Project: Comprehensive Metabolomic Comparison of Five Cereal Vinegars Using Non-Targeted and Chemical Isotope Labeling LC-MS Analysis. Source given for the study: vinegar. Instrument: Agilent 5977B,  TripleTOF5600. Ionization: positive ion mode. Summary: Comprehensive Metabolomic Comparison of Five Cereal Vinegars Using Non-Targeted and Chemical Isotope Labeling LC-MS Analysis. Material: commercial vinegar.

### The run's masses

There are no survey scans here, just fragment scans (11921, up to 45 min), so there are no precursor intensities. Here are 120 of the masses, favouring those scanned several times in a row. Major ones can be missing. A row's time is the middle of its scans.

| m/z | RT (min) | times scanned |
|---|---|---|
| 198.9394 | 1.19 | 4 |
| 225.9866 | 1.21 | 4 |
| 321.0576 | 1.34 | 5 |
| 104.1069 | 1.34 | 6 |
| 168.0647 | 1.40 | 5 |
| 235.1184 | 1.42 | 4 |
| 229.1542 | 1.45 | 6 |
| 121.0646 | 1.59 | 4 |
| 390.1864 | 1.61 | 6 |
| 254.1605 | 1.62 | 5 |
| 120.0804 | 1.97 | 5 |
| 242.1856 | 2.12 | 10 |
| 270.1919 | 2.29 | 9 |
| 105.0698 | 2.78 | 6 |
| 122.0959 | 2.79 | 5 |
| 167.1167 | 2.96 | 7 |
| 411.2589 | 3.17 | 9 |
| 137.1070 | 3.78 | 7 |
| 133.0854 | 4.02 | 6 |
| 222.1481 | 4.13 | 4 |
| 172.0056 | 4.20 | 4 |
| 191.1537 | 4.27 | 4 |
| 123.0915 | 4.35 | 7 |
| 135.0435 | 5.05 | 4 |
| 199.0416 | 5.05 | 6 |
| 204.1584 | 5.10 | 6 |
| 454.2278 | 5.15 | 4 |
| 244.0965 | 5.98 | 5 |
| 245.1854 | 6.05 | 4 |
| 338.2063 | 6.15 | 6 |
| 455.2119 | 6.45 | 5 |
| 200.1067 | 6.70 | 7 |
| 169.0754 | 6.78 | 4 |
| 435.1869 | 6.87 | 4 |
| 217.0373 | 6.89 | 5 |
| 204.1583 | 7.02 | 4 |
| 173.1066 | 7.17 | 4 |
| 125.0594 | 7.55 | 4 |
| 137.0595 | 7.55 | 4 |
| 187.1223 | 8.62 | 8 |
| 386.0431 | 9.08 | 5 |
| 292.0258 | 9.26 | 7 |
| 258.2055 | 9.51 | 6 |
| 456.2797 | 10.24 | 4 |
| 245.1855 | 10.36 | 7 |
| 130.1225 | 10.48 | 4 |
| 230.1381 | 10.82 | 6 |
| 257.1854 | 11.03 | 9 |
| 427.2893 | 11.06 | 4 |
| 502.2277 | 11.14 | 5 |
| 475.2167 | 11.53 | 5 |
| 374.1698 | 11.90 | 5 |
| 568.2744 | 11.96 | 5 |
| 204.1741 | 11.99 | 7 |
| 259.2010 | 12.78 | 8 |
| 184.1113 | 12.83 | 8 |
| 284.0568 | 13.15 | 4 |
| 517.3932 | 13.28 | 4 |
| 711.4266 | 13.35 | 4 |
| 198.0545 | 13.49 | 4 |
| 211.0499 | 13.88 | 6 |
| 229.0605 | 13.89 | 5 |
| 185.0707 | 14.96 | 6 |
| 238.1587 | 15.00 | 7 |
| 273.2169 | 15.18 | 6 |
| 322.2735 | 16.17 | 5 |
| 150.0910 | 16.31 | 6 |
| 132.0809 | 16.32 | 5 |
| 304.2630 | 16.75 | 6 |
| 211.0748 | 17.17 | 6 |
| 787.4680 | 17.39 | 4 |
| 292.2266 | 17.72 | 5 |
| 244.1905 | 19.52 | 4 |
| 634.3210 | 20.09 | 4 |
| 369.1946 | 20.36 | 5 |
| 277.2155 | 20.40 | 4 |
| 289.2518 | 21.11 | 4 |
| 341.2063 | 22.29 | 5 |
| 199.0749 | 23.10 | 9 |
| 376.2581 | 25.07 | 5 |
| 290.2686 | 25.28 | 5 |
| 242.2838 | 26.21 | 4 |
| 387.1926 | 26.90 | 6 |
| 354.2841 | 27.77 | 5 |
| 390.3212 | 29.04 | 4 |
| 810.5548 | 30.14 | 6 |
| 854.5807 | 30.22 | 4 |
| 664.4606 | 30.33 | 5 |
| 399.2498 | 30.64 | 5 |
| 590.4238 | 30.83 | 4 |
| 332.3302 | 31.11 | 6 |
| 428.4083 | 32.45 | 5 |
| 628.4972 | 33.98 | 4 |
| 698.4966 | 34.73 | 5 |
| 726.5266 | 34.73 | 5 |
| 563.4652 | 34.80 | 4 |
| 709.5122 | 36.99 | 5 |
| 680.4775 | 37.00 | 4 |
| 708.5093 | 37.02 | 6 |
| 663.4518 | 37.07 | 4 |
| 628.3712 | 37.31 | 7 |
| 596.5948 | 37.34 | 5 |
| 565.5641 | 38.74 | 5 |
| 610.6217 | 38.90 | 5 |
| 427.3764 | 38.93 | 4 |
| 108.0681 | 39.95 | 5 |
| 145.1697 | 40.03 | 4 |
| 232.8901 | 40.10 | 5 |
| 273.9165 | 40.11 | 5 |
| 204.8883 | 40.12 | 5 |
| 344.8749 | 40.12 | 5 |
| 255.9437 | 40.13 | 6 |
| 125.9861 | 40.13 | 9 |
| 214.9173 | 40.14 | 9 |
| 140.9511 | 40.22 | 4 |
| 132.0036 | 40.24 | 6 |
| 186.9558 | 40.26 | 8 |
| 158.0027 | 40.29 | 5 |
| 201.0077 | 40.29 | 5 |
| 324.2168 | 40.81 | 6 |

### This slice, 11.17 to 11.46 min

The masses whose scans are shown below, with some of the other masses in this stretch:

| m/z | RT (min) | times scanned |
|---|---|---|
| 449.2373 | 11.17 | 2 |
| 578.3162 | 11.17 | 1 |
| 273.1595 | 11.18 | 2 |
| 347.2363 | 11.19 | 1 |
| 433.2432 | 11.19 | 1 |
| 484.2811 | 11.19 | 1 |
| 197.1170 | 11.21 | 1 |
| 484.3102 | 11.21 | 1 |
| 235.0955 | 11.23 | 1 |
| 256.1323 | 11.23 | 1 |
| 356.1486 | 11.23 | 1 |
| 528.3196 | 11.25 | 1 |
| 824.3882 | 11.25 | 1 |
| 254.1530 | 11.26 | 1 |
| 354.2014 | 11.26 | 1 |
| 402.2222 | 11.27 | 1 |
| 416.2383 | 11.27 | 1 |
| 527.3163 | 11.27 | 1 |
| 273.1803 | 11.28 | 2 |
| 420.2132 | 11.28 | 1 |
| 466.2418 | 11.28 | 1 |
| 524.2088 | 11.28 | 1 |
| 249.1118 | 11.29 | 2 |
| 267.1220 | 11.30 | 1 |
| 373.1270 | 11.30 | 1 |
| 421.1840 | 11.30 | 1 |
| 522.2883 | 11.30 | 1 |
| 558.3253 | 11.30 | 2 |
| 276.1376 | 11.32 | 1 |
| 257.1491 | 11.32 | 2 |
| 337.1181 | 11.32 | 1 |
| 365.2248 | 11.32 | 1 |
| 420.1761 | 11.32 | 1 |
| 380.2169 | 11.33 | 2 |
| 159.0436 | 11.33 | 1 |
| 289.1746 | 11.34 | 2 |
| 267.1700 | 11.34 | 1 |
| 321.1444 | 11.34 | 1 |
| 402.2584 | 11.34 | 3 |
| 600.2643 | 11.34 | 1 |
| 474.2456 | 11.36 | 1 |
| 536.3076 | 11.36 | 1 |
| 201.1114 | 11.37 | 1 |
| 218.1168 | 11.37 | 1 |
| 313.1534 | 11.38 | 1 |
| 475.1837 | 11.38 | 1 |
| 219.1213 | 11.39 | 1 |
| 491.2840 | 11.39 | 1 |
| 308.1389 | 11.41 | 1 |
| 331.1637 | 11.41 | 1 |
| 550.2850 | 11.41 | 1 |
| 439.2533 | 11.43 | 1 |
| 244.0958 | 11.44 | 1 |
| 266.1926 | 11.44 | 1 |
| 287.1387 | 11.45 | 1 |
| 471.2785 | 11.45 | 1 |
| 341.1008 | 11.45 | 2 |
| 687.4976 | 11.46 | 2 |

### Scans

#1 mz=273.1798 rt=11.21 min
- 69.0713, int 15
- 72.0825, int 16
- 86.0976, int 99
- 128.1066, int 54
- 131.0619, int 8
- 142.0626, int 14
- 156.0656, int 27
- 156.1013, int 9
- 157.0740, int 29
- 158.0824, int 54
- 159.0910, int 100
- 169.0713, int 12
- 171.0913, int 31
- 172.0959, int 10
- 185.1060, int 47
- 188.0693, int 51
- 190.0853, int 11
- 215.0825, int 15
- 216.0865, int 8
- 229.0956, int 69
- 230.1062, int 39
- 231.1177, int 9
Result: Ion C13H25N2O4+, likely [M+H]+ of C13H24N2O4; structure open. (p = 0.98). Likely class: Carboxylic acids and derivatives.
Peak formulas, by exact mass: 86.0976 C5H12N+ | 128.1066 C7H14NO+ | 156.0656 C7H10NO3+ | 156.1013 C8H14NO2+ | 158.0824 C7H12NO3+ | 159.0910 C10H11N2+ | 171.0913 C11H11N2+

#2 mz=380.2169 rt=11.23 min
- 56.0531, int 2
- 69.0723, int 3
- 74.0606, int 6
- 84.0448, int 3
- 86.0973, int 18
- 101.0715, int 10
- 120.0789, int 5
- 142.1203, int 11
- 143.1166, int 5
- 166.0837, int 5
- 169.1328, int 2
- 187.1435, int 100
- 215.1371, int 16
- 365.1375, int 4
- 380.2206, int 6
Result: [M+H]+ of C19H29N3O5; a weak lead is Thr-Ile-Phe, CCC(C)C(NC(=O)C(N)C(C)O)C(=O)NC(Cc1ccccc1)C(=O)O or something close to it. (p = 0.53). Likely class: Polypeptides.
Possible structures for C19H29N3O5 [M+H]+ (probability): Thr-Ile-Phe, CCC(C)C(NC(=O)C(N)C(C)O)C(=O)NC(Cc1ccccc1)C(=O)O 34% | Thr-Leu-Phe, CC(C)CC(NC(=O)C(N)C(C)O)C(=O)NC(Cc1ccccc1)C(=O)O 7% | not listed 59%
Peak formulas, by exact mass: 74.0606 C3H8NO+ | 86.0973 C5H12N+ | 101.0715 C4H9N2O+ | 187.1435 C9H19N2O2+ | 380.2206 precursor

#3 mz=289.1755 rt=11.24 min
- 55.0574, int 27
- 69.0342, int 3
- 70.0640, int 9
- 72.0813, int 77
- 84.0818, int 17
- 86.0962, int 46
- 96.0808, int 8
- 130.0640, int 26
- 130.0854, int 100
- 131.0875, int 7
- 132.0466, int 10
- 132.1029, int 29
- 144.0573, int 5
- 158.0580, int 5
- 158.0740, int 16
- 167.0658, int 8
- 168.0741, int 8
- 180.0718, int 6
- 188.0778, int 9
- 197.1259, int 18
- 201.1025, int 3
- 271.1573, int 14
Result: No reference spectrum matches. Formula candidates: C13H25N2O5+, score 0.18. Neutral losses: C8H13NO5 to 86.0962. By mass alone: 132.1029 C6H14NO2+, 96.0808 C6H10N+, 86.0962 C5H12N+, 84.0818 C5H10N+, 72.0813 C4H10N+.

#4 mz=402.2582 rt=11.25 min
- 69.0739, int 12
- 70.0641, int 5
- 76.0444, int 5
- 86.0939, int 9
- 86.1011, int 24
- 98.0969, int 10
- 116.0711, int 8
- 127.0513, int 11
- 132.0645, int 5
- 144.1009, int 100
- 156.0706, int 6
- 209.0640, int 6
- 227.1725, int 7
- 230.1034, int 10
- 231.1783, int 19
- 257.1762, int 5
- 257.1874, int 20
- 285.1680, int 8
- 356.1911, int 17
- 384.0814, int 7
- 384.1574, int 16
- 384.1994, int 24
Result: Best ion formula, uncertain: C19H36N3O6+. (p = 0.53).
Peak formulas, by exact mass: 70.0641 C4H8N+ | 98.0969 C6H12N+ | 116.0711 C5H10NO2+ | 127.0513 C5H7N2O2+ | 132.0645 C5H10NO3+ | 144.1009 C7H14NO2+ | 230.1034 C10H16NO5+ | 257.1762 C14H25O4+ | 257.1874 C13H25N2O3+

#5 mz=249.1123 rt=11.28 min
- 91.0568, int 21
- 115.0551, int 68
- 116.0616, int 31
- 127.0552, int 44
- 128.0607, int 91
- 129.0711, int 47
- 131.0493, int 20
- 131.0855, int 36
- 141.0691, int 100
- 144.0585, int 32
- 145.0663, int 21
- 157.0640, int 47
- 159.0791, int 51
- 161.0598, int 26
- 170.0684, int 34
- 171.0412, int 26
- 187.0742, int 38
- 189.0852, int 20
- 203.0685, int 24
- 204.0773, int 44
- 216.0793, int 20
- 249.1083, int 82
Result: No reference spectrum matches. No confident formula. By mass alone: 131.0855 C10H11+, 129.0711 C10H9+, 127.0552 C10H7+, 115.0551 C9H7+.

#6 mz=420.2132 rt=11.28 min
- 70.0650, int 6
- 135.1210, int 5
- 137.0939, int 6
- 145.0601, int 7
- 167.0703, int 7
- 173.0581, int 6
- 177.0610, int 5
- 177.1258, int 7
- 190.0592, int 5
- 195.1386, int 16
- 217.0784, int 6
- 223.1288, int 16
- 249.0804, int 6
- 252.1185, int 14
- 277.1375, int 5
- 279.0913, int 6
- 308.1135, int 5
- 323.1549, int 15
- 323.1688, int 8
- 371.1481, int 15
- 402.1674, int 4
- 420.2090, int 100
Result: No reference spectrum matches. No confident formula. By mass alone: 145.0601 C5H9N2O3+, 70.0650 C4H8N+.

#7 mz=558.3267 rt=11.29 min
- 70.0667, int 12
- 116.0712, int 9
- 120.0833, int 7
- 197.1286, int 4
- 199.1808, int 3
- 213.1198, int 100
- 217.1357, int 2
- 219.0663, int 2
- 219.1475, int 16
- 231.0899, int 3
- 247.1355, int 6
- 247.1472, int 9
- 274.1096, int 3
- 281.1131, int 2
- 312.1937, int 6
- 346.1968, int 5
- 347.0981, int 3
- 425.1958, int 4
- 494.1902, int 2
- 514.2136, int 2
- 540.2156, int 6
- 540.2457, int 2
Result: Ion C29H44N5O6+, likely [M+H]+ of C29H43N5O6; structure open. (p = 0.93). Likely class: Polypeptides.
Possible structures for C29H43N5O6 [M+H]+ (probability): CC(C)C(NC(=O)C(N)Cc1ccccc1)C(=O)NC(C(=O)N1CCCC1C(=O)N1CCCC1C(=O)O)C(C)C (in silico) 16% | not listed 84%
Peak formulas, by exact mass: 116.0712 C5H10NO2+ | 213.1198 C5H17N4O5+ | 247.1472 C19H19+ | 346.1968 C15H28N3O6+

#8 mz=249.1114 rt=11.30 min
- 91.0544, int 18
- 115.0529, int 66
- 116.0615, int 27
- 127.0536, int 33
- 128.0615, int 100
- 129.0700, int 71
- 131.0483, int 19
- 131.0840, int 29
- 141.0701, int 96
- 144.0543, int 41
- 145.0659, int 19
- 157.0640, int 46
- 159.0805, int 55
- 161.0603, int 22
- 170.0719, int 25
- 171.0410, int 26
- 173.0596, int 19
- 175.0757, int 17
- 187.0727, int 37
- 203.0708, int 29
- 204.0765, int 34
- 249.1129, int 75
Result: Ion formula C14H17O4+; adduct and structure open. (p = 1.00).
Peak formulas, by exact mass: 91.0544 C7H7+ | 116.0615 C9H8+• | 127.0536 C10H7+ | 128.0615 C10H8+• | 129.0700 C10H9+ | 131.0483 C9H7O+ | 141.0701 C11H9+ | 145.0659 C10H9O+ | 157.0640 C11H9O+ (C3H8O3 lost) | 159.0805 C11H11O+ (C3H6O3 lost) | 161.0603 C10H9O2+ (C4H8O2 lost) | 170.0719 C12H10O+• | 173.0596 C11H9O2+ (C3H8O2 lost) | 175.0757 C11H11O2+ (C3H6O2 lost) | 203.0708 C12H11O3+ (C2H6O lost) | 249.1129 precursor

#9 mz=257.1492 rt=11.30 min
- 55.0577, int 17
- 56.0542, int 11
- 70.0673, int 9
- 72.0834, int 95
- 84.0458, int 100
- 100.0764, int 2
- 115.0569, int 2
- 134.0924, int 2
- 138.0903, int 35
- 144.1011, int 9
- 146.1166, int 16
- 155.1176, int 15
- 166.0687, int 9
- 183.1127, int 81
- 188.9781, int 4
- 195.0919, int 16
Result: Best ion formula, uncertain: C12H21N2O4+. The call may need more than this one scan.

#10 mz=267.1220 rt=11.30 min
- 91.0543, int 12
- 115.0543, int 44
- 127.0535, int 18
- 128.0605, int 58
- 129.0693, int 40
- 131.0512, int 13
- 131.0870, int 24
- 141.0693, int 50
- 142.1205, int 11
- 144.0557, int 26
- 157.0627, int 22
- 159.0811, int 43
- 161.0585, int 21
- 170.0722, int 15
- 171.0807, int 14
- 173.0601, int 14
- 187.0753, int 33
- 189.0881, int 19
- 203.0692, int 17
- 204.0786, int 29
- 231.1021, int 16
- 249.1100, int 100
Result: Ion C14H19O5+, likely [M+H]+ of C14H18O5; structure open. (p = 0.92).
Peak formulas, by exact mass: 91.0543 C7H7+ | 115.0543 C9H7+ | 127.0535 C10H7+ | 129.0693 C10H9+ | 141.0693 C11H9+ | 159.0811 C11H11O+ | 170.0722 C12H10O+• | 171.0807 C12H11O+ | 173.0601 C11H9O2+ | 187.0753 C12H11O2+ | 203.0692 C12H11O3+ | 204.0786 C12H12O3+• | 231.1021 C14H15O3+ (2 H2O lost)

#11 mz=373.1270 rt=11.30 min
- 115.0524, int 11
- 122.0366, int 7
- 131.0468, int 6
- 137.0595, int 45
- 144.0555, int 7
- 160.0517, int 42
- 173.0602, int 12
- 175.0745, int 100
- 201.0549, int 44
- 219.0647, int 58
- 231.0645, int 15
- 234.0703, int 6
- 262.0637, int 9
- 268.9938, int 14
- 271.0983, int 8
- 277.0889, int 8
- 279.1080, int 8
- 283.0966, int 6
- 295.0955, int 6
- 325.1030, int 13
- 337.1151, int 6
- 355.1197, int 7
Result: Ion C20H21O7+, likely [M+H]+ of C20H20O7; structure open. (p = 0.91).
Peak formulas, by exact mass: 137.0595 C8H9O2+ | 160.0517 C10H8O2+• | 173.0602 C11H9O2+ | 175.0745 C11H11O2+ | 201.0549 C12H9O3+ | 219.0647 C12H11O4+ | 231.0645 C13H11O4+ | 271.0983 C16H15O4+ | 283.0966 C17H15O4+ (C3H6O3 lost) | 295.0955 C18H15O4+ (C2H6O3 lost) | 355.1197 C20H19O6+ (H2O lost)

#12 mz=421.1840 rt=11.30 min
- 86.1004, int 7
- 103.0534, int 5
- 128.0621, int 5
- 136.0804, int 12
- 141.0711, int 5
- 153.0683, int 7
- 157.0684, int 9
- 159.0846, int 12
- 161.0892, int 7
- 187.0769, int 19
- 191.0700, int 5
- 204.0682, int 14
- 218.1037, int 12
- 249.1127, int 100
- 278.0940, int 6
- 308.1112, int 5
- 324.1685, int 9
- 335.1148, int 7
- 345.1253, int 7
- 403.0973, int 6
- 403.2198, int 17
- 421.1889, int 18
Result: Best ion formula, uncertain: C22H29O8+. (p = 0.57).
Possible structures for C22H28O8 [M+H]+ (probability): Lyoniresinol, COc1cc(C2c3c(cc(OC)c(O)c3OC)CC(CO)C2CO)cc(OC)c1O 31% | COc1cc(C2c3c(cc(O)c(O)c3OC)CC(CO)C2CO)cc(OC)c1OC 3% | not listed 66%
Peak formulas, by exact mass: 103.0534 C8H7+ | 141.0711 C11H9+ | 191.0700 C11H11O3+ | 249.1127 C14H17O4+ | 335.1148 C17H19O7+ (C5H10O lost) | 421.1889 precursor

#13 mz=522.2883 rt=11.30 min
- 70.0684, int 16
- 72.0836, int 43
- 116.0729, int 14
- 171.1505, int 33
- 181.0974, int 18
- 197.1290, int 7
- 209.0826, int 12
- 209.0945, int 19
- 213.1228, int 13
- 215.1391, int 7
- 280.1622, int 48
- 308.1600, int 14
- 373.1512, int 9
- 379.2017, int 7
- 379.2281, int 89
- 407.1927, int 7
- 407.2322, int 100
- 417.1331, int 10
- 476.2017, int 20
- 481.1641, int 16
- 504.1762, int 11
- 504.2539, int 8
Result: Best ion formula, uncertain: C25H40N5O7+. (p = 0.76).
Possible structures for C25H39N5O7 [M+H]+ (probability): CC(C)C(NC(=O)C1CCCN1C(=O)C1CCC(=O)N1)C(=O)NC(C(=O)N1CCCC1C(=O)O)C(C)C (in silico) 16% | not listed 84%
Peak formulas, by exact mass: 171.1505 C9H19N2O+ | 181.0974 C9H13N2O2+ | 197.1290 C10H17N2O2+ | 209.0826 C12H9N4+ | 209.0945 C13H11N3+• | 213.1228 C10H17N2O3+ | 215.1391 C10H19N2O3+ | 280.1622 C9H22N5O5+ | 308.1600 C15H22N3O4+ | 379.2017 C23H27N2O3+ | 379.2281 C23H29N3O2+• | 407.1927 C19H27N4O6+

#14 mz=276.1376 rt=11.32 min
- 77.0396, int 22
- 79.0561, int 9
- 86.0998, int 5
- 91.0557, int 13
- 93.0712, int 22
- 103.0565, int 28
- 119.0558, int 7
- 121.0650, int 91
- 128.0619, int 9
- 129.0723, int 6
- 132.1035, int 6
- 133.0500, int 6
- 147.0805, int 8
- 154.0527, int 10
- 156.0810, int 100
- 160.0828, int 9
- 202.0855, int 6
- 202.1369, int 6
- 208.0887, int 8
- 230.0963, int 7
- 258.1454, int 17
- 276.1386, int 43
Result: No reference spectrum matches. No confident formula. By mass alone: 156.0810 C11H10N+, 77.0396 C6H5+.

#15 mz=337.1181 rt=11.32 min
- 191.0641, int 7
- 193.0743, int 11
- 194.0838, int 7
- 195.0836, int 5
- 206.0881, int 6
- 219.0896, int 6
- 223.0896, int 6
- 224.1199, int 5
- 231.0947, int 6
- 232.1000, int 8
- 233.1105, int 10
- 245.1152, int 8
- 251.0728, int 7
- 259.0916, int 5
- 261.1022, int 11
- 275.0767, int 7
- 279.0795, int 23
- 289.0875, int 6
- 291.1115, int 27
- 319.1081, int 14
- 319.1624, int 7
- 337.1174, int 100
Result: Best ion formula, uncertain: C19H17N2O4+.

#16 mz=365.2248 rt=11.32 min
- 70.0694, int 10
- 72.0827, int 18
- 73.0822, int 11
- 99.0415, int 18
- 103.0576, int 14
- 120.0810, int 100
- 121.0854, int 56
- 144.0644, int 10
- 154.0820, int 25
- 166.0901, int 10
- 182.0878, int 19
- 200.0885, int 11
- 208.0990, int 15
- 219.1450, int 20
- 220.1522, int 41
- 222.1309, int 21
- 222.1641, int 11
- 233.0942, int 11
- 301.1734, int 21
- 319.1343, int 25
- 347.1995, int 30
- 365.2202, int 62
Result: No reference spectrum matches. No confident formula. By mass alone: 121.0854 C5H13O3+, 120.0810 C8H10N+.

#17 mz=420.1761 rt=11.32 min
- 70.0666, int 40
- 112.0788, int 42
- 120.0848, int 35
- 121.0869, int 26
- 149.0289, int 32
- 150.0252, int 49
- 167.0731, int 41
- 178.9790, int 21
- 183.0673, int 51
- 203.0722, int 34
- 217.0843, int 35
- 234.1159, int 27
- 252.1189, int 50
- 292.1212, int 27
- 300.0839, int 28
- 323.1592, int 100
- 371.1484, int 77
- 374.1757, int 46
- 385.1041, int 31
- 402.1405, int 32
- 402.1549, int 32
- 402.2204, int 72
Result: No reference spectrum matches. No confident formula. By mass alone: 121.0869 C5H13O3+.

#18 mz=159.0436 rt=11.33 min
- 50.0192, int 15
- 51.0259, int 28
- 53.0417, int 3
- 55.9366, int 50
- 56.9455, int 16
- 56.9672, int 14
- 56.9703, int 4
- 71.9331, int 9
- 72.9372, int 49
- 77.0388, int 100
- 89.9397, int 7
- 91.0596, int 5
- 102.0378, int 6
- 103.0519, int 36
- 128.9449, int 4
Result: Best ion formula, uncertain: C10H7O2+. Much of the strong signal is not assigned to this ion.

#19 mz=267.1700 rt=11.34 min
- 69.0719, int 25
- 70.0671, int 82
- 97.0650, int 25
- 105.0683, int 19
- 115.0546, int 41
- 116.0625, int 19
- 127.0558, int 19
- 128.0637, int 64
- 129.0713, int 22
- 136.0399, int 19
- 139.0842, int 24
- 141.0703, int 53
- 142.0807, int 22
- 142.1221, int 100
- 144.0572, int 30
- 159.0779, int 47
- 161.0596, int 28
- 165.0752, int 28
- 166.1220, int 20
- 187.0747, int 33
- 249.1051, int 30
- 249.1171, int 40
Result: Best ion formula, uncertain: C14H23N2O3+. The call may need more than this one scan. Much of the strong signal is not assigned to this ion.

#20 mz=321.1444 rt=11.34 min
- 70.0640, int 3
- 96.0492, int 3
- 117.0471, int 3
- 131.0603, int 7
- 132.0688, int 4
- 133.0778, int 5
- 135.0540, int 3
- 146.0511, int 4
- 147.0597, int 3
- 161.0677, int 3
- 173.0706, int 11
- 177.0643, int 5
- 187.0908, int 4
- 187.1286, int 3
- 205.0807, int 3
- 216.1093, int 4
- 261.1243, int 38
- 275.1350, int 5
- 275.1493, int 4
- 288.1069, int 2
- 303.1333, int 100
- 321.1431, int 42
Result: Best ion formula, uncertain: C16H21N2O5+. The call may need more than this one scan. (p = 0.67).
Peak formulas, by exact mass: 131.0603 C8H7N2+ | 173.0706 C10H9N2O+ | 261.1243 C14H17N2O3+ (C2H4O2 lost) | 303.1333 C16H19N2O4+ (H2O lost) | 321.1431 precursor

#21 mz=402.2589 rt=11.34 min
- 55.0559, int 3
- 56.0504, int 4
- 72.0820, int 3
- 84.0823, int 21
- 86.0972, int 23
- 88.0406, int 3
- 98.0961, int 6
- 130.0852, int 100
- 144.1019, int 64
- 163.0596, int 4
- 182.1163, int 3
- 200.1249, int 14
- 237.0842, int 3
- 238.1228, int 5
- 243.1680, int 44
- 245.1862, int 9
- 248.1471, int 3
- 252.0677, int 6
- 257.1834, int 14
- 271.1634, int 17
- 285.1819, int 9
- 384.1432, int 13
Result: Ion C19H36N3O6+, likely [M+H]+ of C19H35N3O6; structure open. A better scan would help confirm this. (p = 0.80).
Peak formulas, by exact mass: 86.0972 C5H12N+ | 98.0961 C6H12N+ | 130.0852 C6H12NO2+ | 144.1019 C7H14NO2+ | 245.1862 C12H25N2O3+ | 285.1819 C14H25N2O4+

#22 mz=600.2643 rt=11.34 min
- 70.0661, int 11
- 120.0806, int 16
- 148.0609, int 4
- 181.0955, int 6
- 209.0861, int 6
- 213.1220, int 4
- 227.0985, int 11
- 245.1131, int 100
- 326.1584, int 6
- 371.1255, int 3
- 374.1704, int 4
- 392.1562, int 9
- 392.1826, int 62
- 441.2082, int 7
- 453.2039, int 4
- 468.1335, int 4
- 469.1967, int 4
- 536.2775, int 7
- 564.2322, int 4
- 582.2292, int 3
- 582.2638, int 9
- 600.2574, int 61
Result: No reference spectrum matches. No confident formula. By mass alone: 120.0806 C8H10N+, 70.0661 C4H8N+.

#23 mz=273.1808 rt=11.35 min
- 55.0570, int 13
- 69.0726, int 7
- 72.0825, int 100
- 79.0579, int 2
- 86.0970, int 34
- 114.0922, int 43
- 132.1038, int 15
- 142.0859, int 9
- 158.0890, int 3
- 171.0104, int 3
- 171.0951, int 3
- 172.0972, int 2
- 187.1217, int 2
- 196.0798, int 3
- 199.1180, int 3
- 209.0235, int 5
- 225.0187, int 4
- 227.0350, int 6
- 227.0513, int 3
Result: Ion formula C13H25N2O4+; adduct and structure open. A better scan would help confirm this. Much of the strong signal is not assigned to this ion.

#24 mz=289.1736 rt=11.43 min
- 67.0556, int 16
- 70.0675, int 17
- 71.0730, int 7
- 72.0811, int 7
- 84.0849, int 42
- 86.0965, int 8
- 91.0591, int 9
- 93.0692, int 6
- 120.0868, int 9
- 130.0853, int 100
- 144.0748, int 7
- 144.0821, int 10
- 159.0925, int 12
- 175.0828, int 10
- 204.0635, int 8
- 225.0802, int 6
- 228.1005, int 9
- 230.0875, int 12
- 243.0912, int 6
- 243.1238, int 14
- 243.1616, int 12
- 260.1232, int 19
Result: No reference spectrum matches. No confident formula. By mass alone: 86.0965 C5H12N+, 72.0811 C4H10N+.

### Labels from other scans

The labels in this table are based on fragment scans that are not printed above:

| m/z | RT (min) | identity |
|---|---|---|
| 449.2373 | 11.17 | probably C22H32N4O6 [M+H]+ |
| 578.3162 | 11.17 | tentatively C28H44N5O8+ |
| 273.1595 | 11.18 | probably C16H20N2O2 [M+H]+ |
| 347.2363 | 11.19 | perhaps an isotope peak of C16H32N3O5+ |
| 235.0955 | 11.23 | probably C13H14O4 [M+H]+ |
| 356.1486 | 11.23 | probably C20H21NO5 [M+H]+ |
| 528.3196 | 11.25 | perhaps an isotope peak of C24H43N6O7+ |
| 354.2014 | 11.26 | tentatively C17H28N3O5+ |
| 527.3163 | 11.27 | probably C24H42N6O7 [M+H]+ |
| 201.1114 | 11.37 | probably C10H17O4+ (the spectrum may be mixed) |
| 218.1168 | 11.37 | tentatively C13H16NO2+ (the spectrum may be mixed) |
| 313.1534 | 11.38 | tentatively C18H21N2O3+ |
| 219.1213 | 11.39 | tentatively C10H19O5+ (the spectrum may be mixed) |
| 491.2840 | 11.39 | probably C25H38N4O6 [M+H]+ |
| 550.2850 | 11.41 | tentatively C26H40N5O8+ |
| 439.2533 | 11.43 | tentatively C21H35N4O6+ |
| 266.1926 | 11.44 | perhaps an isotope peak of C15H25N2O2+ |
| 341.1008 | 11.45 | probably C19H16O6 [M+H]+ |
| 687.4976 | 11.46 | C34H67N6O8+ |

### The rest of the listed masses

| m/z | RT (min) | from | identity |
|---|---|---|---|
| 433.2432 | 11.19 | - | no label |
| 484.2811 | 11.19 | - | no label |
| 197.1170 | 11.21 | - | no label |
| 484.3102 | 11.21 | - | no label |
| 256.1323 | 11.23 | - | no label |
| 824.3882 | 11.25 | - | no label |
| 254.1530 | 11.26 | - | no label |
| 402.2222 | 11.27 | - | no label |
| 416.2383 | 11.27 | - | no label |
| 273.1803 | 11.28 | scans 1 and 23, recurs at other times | probably C13H24N2O4 [M+H]+ (perhaps background, or a peak's tail) |
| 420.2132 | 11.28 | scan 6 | no label |
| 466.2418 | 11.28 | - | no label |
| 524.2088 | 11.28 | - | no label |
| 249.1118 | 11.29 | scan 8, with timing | probably [M+H-H2O]+ of the molecule that gives 267.1220 (C14H18O5) |
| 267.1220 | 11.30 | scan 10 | probably C14H18O5 [M+H]+ |
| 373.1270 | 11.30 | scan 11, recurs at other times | probably C20H20O7 [M+H]+ (perhaps background, or a peak's tail) |
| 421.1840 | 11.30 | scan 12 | tentatively C22H29O8+ |
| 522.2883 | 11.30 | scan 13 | tentatively C25H40N5O7+ |
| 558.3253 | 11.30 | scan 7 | probably C29H43N5O6 [M+H]+ |
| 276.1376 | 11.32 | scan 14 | no label |
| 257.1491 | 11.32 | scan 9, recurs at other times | tentatively C12H21N2O4+ (perhaps background, or a peak's tail) |
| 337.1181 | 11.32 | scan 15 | tentatively C19H17N2O4+ |
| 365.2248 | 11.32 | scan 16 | no label |
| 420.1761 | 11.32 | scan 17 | no label |
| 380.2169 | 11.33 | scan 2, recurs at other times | tentatively Thr-Ile-Phe or an isomer, C19H29N3O5 [M+H]+ (perhaps background, or a peak's tail) |
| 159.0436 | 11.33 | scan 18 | tentatively C10H7O2+ (the spectrum may be mixed) |
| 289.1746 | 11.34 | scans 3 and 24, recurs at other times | no label (perhaps background, or a peak's tail) |
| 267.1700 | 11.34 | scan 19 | tentatively C14H23N2O3+ (the spectrum may be mixed) |
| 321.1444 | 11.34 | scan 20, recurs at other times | tentatively C16H21N2O5+ (perhaps background, or a peak's tail) |
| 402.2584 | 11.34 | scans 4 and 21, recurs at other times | probably C19H35N3O6 [M+H]+ (perhaps background, or a peak's tail) |
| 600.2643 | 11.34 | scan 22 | no label |
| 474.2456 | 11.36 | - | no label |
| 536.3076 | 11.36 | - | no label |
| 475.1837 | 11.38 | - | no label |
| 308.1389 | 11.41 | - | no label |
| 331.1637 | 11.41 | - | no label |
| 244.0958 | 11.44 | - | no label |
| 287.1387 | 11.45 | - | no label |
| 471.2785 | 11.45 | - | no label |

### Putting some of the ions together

- At 11.30 min, 2 masses probably come from one molecule, C14H18O5: 267.1220 [M+H]+ and 249.1118 [M+H-H2O]+.